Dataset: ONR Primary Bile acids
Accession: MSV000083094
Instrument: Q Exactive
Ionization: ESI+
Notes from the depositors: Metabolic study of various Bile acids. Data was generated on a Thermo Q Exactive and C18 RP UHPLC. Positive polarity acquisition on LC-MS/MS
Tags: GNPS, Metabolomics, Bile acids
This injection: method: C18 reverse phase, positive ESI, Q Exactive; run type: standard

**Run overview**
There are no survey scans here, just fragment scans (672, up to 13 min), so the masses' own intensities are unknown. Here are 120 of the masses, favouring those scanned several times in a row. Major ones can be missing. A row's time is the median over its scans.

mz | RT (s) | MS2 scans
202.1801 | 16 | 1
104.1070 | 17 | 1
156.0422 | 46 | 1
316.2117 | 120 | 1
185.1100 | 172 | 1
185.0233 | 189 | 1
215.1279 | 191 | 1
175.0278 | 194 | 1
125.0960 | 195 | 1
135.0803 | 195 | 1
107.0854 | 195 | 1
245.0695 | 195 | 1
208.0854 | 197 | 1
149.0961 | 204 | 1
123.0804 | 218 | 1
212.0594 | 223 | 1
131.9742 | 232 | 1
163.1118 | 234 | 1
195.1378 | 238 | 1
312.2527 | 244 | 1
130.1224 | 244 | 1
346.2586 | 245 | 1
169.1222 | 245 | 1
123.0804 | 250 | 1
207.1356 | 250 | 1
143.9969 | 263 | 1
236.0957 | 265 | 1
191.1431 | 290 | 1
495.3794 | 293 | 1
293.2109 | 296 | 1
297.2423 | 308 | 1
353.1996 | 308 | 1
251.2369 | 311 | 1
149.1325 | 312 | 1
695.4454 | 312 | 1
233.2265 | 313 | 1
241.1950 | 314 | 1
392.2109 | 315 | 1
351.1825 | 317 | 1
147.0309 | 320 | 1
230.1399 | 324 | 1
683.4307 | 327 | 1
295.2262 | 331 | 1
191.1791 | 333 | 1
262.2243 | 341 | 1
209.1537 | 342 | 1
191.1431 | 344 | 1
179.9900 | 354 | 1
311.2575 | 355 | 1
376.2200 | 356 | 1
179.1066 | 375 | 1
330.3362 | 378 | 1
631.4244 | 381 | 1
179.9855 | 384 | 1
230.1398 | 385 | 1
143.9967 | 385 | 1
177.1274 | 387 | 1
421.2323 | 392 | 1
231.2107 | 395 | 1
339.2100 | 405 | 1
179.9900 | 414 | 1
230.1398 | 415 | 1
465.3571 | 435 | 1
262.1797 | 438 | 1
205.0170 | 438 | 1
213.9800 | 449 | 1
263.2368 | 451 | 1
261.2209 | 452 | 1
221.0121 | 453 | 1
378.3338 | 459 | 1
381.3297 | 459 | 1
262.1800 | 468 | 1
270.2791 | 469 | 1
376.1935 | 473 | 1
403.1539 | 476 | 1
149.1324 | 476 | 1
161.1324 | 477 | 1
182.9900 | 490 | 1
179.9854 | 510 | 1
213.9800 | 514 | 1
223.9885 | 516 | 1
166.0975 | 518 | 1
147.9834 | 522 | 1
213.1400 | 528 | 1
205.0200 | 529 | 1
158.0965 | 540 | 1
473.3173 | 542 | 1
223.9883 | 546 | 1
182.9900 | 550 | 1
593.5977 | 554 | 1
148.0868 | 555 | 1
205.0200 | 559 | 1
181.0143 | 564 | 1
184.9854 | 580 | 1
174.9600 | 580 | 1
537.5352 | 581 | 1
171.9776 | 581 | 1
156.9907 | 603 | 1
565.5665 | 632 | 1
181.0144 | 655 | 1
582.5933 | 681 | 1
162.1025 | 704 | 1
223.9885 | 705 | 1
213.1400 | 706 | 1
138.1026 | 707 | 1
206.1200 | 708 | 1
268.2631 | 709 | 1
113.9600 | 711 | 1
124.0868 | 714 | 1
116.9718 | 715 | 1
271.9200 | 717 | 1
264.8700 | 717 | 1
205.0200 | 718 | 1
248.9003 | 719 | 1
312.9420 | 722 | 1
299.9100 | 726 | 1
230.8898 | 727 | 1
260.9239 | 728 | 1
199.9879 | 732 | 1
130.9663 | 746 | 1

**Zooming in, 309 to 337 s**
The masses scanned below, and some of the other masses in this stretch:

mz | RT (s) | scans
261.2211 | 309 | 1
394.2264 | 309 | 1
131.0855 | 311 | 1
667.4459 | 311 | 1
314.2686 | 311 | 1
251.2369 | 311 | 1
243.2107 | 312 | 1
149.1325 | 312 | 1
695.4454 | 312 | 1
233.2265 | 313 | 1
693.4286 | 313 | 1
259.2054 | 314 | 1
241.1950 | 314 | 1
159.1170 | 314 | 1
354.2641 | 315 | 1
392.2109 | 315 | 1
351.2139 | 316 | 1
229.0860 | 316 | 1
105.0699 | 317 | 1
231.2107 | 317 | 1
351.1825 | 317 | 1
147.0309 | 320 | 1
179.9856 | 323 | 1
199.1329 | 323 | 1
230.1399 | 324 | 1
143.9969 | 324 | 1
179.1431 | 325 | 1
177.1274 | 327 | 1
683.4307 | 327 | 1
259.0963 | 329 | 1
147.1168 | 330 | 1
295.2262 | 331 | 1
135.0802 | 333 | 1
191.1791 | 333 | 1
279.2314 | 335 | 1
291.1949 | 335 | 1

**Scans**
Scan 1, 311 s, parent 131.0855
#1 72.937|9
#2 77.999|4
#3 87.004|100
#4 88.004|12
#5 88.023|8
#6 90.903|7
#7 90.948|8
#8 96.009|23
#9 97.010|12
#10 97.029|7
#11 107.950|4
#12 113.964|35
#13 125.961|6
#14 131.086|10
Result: Ion formula probably C10H11+. Some main peaks are unassigned, so the spectrum may be mixed.

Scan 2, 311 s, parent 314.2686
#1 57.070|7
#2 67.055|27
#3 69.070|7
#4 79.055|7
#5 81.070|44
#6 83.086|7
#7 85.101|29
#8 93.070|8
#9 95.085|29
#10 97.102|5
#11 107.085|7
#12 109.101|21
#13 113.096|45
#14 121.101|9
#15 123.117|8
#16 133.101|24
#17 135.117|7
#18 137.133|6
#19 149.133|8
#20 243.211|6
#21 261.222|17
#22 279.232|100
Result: Losses from the precursor: H2O + NH3 to 279.232. A weak lead: FA 18:2;O, C18H32O3, [M+NH4]+. Confidence 0.61.

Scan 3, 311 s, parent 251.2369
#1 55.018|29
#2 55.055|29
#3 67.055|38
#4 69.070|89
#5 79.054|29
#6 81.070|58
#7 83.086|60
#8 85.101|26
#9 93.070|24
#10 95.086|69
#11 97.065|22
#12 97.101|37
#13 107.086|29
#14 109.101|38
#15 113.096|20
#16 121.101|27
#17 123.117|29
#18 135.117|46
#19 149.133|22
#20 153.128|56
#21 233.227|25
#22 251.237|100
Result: Composition C17H31O+; not identified further. Confidence 1.00.

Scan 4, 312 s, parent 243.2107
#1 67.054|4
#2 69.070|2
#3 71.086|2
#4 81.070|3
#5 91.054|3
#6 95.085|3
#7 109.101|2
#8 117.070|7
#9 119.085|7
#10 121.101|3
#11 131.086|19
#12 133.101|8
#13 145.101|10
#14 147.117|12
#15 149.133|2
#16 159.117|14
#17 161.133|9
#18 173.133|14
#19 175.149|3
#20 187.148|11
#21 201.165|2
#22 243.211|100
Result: Composition C18H27+; not identified further. Confidence 1.00.

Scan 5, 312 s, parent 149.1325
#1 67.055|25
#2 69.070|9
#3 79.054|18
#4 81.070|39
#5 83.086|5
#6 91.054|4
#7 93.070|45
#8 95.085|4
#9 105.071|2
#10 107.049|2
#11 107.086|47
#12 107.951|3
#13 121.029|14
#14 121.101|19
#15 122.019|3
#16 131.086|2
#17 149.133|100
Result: Composition C11H17+; not identified further. Possibly formed in the source. Confidence 1.00.

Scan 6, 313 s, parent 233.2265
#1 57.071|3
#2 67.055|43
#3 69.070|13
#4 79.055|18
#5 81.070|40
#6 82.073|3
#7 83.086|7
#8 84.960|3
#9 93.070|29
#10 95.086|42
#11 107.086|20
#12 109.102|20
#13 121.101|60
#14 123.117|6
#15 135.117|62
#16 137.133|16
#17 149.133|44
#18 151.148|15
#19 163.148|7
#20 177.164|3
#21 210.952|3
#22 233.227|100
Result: Assigned ions: 149.133 C11H17+, 135.117 C10H15+, 121.101 C9H13+, 67.055 C5H7+. Composition C17H29+; not identified further. Confidence 1.00.

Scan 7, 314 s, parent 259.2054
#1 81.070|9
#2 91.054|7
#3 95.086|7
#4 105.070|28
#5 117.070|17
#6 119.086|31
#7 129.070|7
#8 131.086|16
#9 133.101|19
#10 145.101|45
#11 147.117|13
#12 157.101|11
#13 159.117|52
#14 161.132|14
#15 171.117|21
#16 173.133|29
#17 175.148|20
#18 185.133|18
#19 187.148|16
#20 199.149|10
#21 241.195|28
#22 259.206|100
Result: Peaks explained: 159.117 C12H15+, 145.101 C11H13+. Composition C18H27O+; not identified further. Confidence 1.00.

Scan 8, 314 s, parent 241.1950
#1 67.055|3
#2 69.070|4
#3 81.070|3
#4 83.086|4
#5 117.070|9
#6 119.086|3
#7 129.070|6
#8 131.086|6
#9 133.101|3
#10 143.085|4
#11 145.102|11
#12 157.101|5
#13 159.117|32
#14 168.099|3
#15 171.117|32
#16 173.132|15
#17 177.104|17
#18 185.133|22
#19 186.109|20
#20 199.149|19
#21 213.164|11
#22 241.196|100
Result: Fragment formulas: 199.149 C15H19+, 185.133 C14H17+, 171.117 C13H15+, 159.117 C12H15+. Composition C18H25+; not identified further. Confidence 1.00.

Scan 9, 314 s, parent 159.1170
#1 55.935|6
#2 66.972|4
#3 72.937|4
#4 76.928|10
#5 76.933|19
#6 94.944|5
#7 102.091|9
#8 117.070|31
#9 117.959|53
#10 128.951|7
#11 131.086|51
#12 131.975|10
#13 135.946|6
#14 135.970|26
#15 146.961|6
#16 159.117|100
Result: Losses from the precursor: C2H4 to 131.086, C3H6 to 117.070. Ion formula probably C12H15+. Another ion of the same compound would help confirm this.

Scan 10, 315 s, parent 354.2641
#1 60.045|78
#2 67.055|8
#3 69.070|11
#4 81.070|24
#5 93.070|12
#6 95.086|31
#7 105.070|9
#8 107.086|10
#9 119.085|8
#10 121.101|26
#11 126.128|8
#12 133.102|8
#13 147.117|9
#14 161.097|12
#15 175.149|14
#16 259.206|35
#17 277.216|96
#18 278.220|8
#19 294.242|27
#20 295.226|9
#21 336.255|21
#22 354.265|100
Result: Likely formula C20H35NO4 ([M+H]+, ion C20H36NO4+). Confidence 0.82.

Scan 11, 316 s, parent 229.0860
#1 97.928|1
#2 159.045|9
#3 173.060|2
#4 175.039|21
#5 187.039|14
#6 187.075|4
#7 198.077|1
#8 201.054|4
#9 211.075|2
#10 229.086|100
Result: Composition C14H13O3+; not identified further. Confidence 1.00. Class: Coumarins and derivatives.
Candidates, with the chance of each:
- CC1(C)Oc2ccc3ccc(=O)oc3c2CC1O as [M+H-H2O]+ (10%)
- Seselin, CC1(C)C=Cc2c(ccc3ccc(=O)oc23)O1 as [M+H]+ (5%)
- angenomalin, C=C(C)C1Cc2c(ccc3ccc(=O)oc23)O1 as [M+H]+ (4%)
- something else (81%)

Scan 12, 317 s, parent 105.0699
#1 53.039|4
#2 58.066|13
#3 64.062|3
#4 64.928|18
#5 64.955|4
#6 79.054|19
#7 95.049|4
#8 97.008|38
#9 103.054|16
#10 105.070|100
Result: Composition C8H9+; not identified further.

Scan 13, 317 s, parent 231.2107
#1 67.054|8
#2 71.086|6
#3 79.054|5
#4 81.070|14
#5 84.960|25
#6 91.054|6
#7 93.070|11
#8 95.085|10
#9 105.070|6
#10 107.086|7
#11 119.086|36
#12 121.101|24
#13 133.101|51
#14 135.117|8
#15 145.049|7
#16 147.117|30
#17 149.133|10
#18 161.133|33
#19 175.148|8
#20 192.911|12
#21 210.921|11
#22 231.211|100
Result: Composition C17H27+; not identified further. Confidence 0.97.

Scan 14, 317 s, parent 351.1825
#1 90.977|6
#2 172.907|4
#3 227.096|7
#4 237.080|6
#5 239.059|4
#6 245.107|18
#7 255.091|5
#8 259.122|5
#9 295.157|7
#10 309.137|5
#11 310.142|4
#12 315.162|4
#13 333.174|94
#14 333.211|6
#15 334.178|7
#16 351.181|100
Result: Ranked ion formulas (unconfirmed): C19H28ClN2O2+, score 0.10; C16H31O6S+, score 0.09.

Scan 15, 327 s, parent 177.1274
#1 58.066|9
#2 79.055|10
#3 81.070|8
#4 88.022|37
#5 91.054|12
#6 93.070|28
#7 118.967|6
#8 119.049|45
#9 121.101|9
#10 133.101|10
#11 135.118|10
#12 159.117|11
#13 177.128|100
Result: Fragments: 119.049 C8H7O+, 93.070 C7H9+. Composition C12H17O+; not identified further. Confidence 1.00.

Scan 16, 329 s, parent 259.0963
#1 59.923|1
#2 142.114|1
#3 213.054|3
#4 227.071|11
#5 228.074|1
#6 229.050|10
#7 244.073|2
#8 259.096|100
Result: Losses from the precursor: CH4O to 227.071, C2H6O to 213.054. [M+H]+ of C15H14O4; best candidate, uncertain: Xanthoxyletin, COc1c2c(cc3oc(=O)ccc13)OC(C)(C)C=C2. Confidence 0.58. Class: Coumarins and derivatives.
Candidates for C15H14O4 [M+H]+, with the chance of each:
- Xanthoxyletin, COc1c2c(cc3oc(=O)ccc13)OC(C)(C)C=C2 (58%)
- something else (42%)

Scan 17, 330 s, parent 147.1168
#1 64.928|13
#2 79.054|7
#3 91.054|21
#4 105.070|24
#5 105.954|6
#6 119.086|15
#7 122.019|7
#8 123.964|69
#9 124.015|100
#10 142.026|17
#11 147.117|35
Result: Losses from the precursor: C2H4 to 119.086, C3H6 to 105.070, C4H8 to 91.054. Assigned ions: 119.086 C9H11+, 105.070 C8H9+, 91.054 C7H7+. Ion formula probably C11H15+. Some main peaks are unassigned, so the spectrum may be mixed.

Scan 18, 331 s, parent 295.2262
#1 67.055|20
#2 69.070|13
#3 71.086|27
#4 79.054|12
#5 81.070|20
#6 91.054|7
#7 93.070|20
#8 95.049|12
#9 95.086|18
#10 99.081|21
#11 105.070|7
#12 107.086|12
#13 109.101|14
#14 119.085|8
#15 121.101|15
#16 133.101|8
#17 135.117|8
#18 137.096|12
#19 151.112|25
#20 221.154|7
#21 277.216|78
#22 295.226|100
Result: Losses from the precursor: H2O to 277.216. A weak lead: FA 18:3;O, C18H30O3, [M+H]+. Confidence 0.55.

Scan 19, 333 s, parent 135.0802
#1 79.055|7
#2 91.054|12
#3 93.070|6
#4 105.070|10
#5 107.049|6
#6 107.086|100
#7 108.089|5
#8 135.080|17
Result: Composition C9H11O+; not identified further. Confidence 1.00. Class: Benzene and substituted derivatives.

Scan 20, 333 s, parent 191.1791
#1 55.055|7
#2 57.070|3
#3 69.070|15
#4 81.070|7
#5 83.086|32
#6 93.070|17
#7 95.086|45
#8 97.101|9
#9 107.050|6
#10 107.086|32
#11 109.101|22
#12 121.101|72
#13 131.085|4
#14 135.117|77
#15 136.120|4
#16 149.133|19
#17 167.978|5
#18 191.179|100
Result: Peaks explained: 135.117 C10H15+, 121.101 C9H13+, 95.086 C7H11+, 83.086 C6H11+. Composition C14H23+; not identified further. Confidence 1.00.

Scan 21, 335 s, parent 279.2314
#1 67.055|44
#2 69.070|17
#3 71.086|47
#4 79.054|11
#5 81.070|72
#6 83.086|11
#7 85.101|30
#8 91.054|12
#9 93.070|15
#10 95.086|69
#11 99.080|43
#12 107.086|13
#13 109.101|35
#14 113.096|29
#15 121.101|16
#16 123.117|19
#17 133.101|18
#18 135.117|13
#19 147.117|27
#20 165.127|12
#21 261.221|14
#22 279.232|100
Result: Composition C18H31O2+; not identified further. Confidence 1.00. Class: Fatty Acyls.

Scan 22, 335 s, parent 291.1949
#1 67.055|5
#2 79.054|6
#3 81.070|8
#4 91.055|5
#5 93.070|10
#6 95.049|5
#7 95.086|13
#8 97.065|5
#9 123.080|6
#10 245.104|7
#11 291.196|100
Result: [M+H]+ of C18H26O3; best candidate, uncertain: oxabolone, CC12CCC3C4CCC(=O)C(O)=C4CCC3C1CCC2O. Confidence 0.64.
Candidates for C18H26O3 [M+H]+, with the chance of each:
- oxabolone, CC12CCC3C4CCC(=O)C(O)=C4CCC3C1CCC2O (64%)
- something else (36%)

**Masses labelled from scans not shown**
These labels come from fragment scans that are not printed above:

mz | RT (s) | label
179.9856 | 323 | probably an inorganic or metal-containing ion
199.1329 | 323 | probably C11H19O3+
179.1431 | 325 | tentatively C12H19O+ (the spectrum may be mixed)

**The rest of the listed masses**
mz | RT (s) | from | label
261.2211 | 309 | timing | probably [M+H-2H2O]+ of the molecule that gives 314.2686 (tentatively FA 18:2;O)
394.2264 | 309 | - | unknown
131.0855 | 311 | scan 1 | tentatively C10H11+ (the spectrum may be mixed)
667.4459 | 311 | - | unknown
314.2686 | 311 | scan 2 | tentatively FA 18:2;O, C18H32O3 [M+NH4]+
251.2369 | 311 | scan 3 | C17H31O+
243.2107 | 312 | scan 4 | C18H27+
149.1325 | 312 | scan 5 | C11H17+
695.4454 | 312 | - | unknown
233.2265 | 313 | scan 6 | C17H29+
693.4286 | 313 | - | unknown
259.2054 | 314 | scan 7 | C18H27O+
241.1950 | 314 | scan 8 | C18H25+
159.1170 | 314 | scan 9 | tentatively C12H15+
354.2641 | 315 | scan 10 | probably C20H35NO4 [M+H]+
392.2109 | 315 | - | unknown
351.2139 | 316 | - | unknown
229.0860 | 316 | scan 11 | C14H13O3+
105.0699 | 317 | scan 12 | probably C8H9+
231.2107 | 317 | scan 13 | C17H27+
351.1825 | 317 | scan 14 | unknown
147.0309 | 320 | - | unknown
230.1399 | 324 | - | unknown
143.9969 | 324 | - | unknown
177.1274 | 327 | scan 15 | C12H17O+
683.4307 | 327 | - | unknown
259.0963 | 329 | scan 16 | tentatively Xanthoxyletin, C15H14O4 [M+H]+
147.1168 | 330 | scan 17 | tentatively C11H15+ (the spectrum may be mixed)
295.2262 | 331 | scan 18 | tentatively FA 18:3;O, C18H30O3 [M+H]+
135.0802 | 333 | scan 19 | C9H11O+
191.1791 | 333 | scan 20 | C14H23+
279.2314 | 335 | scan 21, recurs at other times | C18H31O2+ (perhaps background, or a peak's tail)
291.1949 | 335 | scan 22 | tentatively oxabolone, C18H26O3 [M+H]+

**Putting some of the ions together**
- At 311 s, 2 masses probably come from one molecule, tentatively FA 18:2;O (C18H32O3): 314.2686 [M+NH4]+ and 261.2211 [M+H-2H2O]+.